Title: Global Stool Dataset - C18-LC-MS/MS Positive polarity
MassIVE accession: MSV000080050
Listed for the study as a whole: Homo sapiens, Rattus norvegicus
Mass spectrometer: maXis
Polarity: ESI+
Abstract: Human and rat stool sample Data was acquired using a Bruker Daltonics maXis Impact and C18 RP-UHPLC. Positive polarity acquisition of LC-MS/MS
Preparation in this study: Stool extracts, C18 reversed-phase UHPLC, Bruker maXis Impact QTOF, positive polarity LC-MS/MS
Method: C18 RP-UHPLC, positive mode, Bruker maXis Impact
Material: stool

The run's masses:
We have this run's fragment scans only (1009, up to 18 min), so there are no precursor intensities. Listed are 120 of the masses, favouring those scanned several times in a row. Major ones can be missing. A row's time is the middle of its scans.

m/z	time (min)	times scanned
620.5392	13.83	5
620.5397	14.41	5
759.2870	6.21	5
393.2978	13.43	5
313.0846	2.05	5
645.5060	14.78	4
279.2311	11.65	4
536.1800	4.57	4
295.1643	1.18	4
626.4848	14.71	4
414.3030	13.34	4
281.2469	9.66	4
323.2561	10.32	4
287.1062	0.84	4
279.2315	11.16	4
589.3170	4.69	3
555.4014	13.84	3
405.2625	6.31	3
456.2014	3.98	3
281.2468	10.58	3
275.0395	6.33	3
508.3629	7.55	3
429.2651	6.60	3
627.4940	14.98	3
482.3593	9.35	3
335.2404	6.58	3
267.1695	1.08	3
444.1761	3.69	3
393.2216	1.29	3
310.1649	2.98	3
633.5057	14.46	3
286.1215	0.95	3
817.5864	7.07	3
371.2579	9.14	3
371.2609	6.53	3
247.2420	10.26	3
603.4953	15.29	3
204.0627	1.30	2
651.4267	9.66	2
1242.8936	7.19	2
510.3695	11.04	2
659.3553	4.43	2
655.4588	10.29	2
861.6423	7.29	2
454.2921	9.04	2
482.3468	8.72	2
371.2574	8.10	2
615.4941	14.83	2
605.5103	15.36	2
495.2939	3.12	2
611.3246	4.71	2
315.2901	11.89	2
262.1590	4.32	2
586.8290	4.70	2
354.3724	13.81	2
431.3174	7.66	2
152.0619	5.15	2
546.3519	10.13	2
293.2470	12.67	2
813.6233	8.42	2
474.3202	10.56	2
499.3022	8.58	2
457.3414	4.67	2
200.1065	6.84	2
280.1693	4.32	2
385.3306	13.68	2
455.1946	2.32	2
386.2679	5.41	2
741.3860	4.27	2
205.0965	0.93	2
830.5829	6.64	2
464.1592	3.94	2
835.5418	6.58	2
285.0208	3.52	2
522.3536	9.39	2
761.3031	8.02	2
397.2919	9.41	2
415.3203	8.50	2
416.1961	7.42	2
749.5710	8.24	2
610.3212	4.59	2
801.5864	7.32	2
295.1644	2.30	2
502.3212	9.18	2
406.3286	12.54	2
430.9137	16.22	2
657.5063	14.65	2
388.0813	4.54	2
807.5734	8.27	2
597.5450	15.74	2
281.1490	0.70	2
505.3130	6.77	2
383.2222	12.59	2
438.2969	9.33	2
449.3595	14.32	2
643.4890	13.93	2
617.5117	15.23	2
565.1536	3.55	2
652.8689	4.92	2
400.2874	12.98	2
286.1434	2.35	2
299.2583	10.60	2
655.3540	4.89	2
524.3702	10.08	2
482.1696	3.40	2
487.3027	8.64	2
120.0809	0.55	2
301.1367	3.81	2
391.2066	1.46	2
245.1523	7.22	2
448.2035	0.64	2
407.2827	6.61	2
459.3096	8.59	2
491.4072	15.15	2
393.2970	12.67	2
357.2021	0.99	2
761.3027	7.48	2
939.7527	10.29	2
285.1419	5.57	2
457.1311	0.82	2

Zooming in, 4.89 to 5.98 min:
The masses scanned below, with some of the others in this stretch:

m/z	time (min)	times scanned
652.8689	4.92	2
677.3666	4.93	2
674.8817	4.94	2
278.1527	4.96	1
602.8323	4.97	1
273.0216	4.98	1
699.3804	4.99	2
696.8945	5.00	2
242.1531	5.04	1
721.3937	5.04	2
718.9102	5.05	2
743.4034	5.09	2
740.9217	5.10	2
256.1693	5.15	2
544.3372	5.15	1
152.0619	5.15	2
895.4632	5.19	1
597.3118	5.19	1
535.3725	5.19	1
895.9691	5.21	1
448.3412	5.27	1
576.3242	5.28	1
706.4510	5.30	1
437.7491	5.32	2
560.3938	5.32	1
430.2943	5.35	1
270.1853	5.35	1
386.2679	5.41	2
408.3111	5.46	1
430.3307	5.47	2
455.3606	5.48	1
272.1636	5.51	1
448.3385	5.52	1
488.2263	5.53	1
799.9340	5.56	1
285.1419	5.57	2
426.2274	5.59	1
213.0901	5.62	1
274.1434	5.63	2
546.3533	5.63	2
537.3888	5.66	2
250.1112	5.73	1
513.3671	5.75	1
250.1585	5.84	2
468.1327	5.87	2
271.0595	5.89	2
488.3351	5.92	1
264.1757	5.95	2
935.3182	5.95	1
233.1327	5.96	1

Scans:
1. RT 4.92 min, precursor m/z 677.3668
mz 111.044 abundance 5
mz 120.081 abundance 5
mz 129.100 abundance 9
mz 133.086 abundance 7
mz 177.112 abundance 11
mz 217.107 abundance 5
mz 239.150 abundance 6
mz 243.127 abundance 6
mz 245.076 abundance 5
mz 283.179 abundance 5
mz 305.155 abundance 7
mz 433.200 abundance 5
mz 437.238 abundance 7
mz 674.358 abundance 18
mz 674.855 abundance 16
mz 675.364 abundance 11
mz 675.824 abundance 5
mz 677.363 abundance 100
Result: Small ions: 133.086 C6H13O3+, 120.081 C8H10N+, 111.044 C6H7O2+. Commonly read as 133.086 (polyethylene glycol unit), 120.081 (phenylalanine immonium), though other structures fit. No confident formula. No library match.

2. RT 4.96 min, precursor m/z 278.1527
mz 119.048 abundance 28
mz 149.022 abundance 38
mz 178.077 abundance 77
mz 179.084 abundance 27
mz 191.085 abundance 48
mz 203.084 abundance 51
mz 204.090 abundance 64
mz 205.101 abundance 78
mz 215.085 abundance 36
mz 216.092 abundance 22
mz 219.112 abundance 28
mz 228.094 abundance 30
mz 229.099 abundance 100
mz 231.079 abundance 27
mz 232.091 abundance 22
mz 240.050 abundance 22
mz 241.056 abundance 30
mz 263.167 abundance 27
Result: Best ion formula, uncertain: C19H20NO+. This scan alone may not settle the call. Much of the strong signal is not assigned to this ion.

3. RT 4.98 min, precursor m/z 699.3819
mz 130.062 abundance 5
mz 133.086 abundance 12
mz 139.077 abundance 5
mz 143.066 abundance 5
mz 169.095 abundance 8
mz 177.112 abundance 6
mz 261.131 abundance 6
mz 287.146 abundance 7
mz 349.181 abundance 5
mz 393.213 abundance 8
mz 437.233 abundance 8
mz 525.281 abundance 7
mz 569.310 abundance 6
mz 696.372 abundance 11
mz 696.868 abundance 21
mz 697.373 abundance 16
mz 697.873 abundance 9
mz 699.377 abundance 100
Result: Small ions: 133.086 C6H13O3+. Commonly read as 133.086 (polyethylene glycol unit), though other structures fit. No confident formula. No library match.

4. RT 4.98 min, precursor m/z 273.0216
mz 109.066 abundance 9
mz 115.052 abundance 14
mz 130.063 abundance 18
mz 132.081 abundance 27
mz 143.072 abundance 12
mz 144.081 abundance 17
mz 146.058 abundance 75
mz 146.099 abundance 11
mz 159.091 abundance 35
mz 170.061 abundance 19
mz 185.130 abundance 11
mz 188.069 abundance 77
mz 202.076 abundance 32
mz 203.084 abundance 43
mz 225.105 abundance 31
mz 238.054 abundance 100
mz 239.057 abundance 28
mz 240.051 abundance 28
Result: No confident formula. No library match.

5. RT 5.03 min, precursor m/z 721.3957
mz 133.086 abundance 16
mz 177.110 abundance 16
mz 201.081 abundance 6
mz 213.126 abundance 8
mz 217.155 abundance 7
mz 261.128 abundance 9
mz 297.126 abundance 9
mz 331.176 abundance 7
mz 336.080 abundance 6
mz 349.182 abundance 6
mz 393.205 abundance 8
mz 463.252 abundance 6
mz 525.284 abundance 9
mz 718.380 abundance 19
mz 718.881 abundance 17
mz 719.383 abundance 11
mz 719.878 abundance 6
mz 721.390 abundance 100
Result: Best ion formula, uncertain: C43H53N4O6+. This scan alone may not settle the call. Confidence 0.71.
Fragment ions:
m/z 213.126 C15H17O+
m/z 217.155 C10H21N2O3+
m/z 261.128 C19H17O+
m/z 297.126 C22H17O+
m/z 331.176 C17H23N4O3+
m/z 349.182 C26H23N+•
m/z 463.252 C23H35N4O6+
m/z 525.284 C32H37N4O3+

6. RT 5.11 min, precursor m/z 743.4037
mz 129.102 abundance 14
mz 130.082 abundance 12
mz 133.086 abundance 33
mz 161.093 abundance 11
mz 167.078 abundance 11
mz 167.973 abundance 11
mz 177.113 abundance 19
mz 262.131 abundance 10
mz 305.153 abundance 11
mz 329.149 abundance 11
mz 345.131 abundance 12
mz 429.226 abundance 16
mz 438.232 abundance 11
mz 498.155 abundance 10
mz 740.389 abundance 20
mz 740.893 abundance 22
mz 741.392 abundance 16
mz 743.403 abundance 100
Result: Small ions: 133.086 C6H13O3+. Commonly read as 133.086 (polyethylene glycol unit), though other structures fit. No confident formula. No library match.

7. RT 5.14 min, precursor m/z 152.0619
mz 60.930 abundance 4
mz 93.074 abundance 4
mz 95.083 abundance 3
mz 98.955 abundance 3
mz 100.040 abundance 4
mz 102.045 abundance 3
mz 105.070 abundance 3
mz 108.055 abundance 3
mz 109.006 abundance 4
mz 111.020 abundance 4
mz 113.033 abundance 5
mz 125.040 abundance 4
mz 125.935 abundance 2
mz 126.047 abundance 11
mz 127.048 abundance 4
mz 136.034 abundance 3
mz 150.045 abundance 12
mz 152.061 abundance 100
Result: No confident formula. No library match.

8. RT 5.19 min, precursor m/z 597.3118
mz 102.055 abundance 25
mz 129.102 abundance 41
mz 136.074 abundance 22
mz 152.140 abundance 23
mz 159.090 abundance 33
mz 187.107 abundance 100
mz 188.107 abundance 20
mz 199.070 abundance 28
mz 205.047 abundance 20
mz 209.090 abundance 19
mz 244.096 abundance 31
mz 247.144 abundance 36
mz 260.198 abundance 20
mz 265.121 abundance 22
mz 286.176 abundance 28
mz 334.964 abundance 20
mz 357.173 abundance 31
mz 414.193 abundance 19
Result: Small ions: 129.102 C6H13N2O+, 102.055 C4H8NO2+. No confident formula. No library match.

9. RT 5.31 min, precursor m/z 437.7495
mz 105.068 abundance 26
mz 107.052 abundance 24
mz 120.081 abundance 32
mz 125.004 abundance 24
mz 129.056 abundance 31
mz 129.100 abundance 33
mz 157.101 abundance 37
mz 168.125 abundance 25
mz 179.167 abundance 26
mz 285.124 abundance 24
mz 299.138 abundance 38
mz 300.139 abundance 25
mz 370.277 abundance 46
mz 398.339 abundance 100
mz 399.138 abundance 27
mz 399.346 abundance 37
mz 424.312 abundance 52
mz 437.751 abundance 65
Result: Small ions: 157.101 C12H13+, 120.081 C8H10N+. Commonly read as 120.081 (phenylalanine immonium), though other structures fit. No confident formula. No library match.

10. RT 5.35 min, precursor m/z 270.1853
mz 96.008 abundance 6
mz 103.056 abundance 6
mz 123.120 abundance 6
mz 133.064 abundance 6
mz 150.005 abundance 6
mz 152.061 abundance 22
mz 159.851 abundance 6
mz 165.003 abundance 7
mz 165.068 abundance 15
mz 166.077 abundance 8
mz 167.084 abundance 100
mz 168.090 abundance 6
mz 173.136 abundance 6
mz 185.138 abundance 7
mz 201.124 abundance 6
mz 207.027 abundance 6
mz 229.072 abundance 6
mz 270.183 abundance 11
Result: Best ion formula, uncertain: C18H24NO+. Confidence 0.80. Class: Benzene and substituted derivatives.
Fragment ions:
m/z 133.064 C9H9O+
m/z 152.061 C12H8+•
m/z 167.084 C13H11+
m/z 270.183 precursor

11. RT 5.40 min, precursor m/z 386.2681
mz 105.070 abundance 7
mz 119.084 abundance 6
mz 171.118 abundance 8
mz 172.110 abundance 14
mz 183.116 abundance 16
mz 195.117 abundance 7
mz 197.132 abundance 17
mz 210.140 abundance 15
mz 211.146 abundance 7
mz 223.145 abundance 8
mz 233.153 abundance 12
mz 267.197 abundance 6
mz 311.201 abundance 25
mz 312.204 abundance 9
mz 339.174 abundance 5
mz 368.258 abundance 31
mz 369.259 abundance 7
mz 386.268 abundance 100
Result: Best ion formula, uncertain: C24H36NO3+. Confidence 0.53.
Fragment ions:
m/z 105.070 C8H9+
m/z 183.116 C14H15+
m/z 195.117 C15H15+
m/z 197.132 C15H17+
m/z 210.140 C16H18+•
m/z 233.153 C15H21O2+
m/z 267.197 C19H25N+•
m/z 311.201 C21H27O2+ (loss of C3H9NO)
m/z 368.258 C24H34NO2+ (loss of H2O)
m/z 386.268 precursor

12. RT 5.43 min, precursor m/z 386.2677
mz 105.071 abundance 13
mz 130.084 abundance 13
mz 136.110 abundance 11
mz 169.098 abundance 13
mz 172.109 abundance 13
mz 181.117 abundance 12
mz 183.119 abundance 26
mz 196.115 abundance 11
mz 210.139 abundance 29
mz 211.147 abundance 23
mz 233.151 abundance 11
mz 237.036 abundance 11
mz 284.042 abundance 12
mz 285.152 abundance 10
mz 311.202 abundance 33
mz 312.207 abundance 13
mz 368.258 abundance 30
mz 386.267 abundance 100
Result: Best ion formula, uncertain: C22H37NNaO3+. This ion alone may not settle the call.

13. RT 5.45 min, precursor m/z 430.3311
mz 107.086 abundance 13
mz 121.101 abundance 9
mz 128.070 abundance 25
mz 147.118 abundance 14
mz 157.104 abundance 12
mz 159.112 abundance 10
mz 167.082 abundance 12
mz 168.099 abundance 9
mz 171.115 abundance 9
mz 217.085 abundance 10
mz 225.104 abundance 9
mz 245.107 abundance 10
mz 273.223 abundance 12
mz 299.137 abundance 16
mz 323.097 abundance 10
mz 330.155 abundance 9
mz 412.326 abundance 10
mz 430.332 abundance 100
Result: Ion formula C27H44NO3+; adduct and structure open.

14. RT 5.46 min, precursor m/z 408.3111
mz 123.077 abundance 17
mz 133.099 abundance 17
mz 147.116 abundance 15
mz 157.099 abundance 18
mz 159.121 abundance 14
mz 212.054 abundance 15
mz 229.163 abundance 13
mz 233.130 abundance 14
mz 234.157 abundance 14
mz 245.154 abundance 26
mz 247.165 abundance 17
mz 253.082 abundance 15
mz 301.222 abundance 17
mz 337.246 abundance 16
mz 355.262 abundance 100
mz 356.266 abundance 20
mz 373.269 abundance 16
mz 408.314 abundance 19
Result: Ion formula C24H42NO4+; adduct and structure open. Much of the strong signal is not assigned to this ion.

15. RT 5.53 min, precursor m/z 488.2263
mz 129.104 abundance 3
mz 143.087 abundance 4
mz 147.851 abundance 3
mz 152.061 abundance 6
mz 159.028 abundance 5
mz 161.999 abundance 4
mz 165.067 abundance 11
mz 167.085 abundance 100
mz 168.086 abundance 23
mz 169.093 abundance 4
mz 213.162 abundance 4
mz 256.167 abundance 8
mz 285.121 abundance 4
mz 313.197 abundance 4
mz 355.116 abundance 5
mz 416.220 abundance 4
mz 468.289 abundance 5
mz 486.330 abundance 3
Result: Best ion formula, uncertain: C26H34NO8+. Confidence 0.81.
Fragment ions:
m/z 159.028 C6H7O5+
m/z 167.085 C13H11+
m/z 256.167 C17H22NO+
m/z 355.116 C20H19O6+

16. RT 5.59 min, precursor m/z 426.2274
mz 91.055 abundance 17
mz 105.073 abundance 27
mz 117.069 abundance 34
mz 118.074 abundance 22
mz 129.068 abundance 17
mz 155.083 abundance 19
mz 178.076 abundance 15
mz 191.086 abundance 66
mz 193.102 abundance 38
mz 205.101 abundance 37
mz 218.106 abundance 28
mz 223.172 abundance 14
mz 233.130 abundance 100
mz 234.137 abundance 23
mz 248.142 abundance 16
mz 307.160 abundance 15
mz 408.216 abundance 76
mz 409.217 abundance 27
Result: Losses from the precursor: H2O to 408.216. Small ions: 117.069 C9H9+, 91.055 C7H7+. Commonly read as 91.055 (benzyl or tropylium), though other structures fit. Formula candidates: C20H37NNaO5S+, score 0.33. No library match.

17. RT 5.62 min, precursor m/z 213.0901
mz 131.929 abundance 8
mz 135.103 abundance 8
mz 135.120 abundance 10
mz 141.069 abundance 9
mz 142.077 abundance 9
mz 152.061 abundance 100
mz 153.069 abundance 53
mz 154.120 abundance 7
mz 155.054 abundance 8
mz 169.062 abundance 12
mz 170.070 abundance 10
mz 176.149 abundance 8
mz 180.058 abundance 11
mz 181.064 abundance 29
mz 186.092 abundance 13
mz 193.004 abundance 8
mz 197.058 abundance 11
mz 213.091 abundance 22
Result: Losses from the precursor: CH4O to 181.064, C2H4O2 to 153.069. Formula candidates: C14H13O2+, score 0.92. Assuming C14H13O2+: fragment formulas: 197.058 C13H9O2+, 181.064 C13H9O+, 153.069 C12H9+, 141.069 C11H9+. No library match.

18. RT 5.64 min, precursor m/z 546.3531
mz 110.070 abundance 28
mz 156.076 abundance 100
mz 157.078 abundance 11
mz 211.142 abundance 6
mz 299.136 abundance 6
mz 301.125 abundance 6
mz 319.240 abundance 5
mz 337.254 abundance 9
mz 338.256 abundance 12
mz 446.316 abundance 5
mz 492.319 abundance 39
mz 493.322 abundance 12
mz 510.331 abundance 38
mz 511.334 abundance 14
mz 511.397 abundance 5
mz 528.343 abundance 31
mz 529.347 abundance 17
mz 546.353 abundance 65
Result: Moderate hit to His-CA, CC(CCC(=O)NC(Cc1c[nH]cn1)C(=O)O)C1CCC2C3C(O)CC4CC(O)CCC4(C)C3CC(O)C12C; C30H47N3O6 as [M+H]+. The formula is firmer than the structure.
Fragment ions:
m/z 110.070 C5H8N3+
m/z 156.076 C6H10N3O2+
m/z 319.240 C24H31+
m/z 338.256 C19H34N2O3+•
m/z 446.316 C29H40N3O+
m/z 492.319 C30H42N3O3+ (loss of 3 H2O)
m/z 510.331 C30H44N3O4+ (loss of 2 H2O)
m/z 528.343 C30H46N3O5+ (loss of H2O)
m/z 529.347 C30H47N3O5+•
m/z 546.353 precursor

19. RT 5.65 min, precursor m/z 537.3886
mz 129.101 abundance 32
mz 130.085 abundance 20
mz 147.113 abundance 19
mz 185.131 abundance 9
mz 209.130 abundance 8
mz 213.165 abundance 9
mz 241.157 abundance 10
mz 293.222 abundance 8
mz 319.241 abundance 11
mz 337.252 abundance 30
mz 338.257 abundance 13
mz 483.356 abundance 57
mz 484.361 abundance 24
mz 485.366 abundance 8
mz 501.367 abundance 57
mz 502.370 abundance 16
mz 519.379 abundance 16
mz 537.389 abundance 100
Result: [M+H]+ of C30H52N2O6. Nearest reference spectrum Lys-CA, CC(CCC(=O)NC(CCCCN)C(=O)O)C1CCC2C3C(O)CC4CC(O)CCC4(C)C3CC(O)C12C; the fit is partial, so an isomer is as likely.
Fragment ions:
m/z 129.101 C6H13N2O+
m/z 147.113 C6H15N2O2+
m/z 185.131 C14H17+
m/z 241.157 C17H21O+
m/z 293.222 C17H29N2O2+
m/z 483.356 C30H47N2O3+ (loss of 3 H2O)
m/z 501.367 C30H49N2O4+ (loss of 2 H2O)
m/z 519.379 C30H51N2O5+ (loss of H2O)
m/z 537.389 precursor

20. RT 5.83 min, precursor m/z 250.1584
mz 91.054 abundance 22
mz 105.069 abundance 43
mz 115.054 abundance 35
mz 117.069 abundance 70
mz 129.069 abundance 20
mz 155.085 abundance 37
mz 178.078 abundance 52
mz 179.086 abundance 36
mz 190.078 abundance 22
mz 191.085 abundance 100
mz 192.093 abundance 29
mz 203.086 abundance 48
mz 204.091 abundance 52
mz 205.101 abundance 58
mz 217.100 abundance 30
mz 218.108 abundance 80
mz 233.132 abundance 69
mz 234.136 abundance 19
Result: Ion formula C18H20N+; adduct and structure open. Confidence 1.00.
Fragment ions:
m/z 91.054 C7H7+
m/z 105.069 C8H9+
m/z 115.054 C9H7+
m/z 117.069 C9H9+
m/z 129.069 C10H9+
m/z 155.085 C12H11+ (loss of C6H9N)
m/z 178.078 C14H10+•
m/z 179.086 C14H11+ (loss of C4H9N)
m/z 190.078 C15H10+•
m/z 191.085 C15H11+ (loss of C3H9N)
m/z 192.093 C15H12+•
m/z 205.101 C16H13+ (loss of C2H7N)
m/z 218.108 C17H14+•
m/z 233.132 C18H17+ (loss of NH3)

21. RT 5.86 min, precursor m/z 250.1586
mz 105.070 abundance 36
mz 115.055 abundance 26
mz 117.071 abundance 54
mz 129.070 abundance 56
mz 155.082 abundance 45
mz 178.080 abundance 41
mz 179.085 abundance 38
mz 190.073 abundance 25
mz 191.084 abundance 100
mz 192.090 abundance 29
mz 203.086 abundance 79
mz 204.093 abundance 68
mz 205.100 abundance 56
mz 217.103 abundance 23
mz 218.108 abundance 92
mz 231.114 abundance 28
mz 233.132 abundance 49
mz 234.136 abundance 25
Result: Ion formula C18H20N+; adduct and structure open.

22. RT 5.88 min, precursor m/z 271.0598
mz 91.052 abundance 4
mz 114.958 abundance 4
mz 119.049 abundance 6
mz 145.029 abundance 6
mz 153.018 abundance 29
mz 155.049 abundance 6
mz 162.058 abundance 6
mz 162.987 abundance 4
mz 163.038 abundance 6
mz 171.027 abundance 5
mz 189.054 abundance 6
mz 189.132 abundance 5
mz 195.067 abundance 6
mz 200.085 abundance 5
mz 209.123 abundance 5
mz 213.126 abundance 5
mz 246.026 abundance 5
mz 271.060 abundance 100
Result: Ion formula C15H11O5+; adduct and structure open.

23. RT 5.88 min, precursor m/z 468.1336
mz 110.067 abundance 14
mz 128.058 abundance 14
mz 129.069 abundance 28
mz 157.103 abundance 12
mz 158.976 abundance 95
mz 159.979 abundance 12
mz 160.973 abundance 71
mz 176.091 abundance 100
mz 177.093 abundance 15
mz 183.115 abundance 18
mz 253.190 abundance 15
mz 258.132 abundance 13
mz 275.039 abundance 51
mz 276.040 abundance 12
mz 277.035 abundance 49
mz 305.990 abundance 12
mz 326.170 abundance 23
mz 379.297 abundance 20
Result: Small ions: 129.069 C10H9+. No confident formula. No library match.

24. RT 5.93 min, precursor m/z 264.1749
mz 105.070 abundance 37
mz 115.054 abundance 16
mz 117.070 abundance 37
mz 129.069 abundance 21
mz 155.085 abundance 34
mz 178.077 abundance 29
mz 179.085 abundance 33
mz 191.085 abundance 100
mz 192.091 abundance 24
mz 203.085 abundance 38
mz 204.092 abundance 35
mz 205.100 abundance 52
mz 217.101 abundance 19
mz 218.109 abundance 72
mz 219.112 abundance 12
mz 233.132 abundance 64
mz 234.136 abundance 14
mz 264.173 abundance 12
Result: Ion formula C19H22N+; adduct and structure open. Confidence 1.00. Class: Dibenzocycloheptenes.
Fragment ions:
m/z 105.070 C8H9+
m/z 115.054 C9H7+
m/z 117.070 C9H9+
m/z 129.069 C10H9+
m/z 155.085 C12H11+
m/z 178.077 C14H10+•
m/z 179.085 C14H11+ (loss of C5H11N)
m/z 191.085 C15H11+ (loss of C4H11N)
m/z 204.092 C16H12+•
m/z 205.100 C16H13+ (loss of C3H9N)
m/z 218.109 C17H14+•
m/z 233.132 C18H17+ (loss of CH5N)
m/z 264.173 precursor

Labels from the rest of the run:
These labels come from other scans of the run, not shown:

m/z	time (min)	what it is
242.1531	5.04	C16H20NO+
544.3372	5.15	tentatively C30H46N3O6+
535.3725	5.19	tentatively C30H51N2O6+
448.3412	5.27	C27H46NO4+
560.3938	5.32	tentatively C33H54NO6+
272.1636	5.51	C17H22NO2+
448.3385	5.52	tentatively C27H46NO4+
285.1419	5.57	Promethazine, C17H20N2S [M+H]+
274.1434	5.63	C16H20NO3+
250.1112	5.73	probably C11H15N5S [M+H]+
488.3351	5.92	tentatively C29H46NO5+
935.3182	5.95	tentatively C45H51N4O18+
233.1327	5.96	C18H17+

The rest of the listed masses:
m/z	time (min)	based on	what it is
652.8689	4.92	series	probably an ethoxylated polymer, one of a series with steps of C2H4O
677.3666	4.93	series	probably an ethoxylated polymer, one of a series with steps of C2H4O
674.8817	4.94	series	probably an ethoxylated polymer, one of a series with steps of C2H4O
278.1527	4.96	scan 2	tentatively C19H20NO+ (the spectrum may be mixed)
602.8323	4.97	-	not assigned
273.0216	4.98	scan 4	not assigned
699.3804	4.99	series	probably an ethoxylated polymer, one of a series with steps of C2H4O
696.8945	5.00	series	probably an ethoxylated polymer, one of a series with steps of C2H4O
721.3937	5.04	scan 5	tentatively C43H53N4O6+
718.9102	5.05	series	probably an ethoxylated polymer, one of a series with steps of C2H4O
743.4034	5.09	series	probably an ethoxylated polymer, one of a series with steps of C2H4O
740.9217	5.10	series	probably an ethoxylated polymer, one of a series with steps of C2H4O
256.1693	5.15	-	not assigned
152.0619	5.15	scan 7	not assigned
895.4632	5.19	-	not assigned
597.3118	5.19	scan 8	not assigned
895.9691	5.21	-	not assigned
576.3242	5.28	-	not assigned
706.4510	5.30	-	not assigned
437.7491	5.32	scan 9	not assigned
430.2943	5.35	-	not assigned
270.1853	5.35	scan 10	tentatively C18H24NO+
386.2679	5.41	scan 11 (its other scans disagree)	tentatively C24H36NO3+
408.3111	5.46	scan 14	probably C24H42NO4+ (the spectrum may be mixed)
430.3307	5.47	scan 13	probably C27H44NO3+
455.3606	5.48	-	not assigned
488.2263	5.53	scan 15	tentatively C26H34NO8+
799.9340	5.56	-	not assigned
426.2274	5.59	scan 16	not assigned
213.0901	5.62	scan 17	not assigned
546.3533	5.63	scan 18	tentatively His-CA or an isomer, C30H47N3O6 [M+H]+
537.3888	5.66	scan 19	tentatively Lys-CA or an isomer, C30H52N2O6 [M+H]+
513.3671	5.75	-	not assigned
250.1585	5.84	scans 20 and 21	C18H20N+
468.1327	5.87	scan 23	not assigned
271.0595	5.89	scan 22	probably C15H11O5+
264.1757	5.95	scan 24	C19H22N+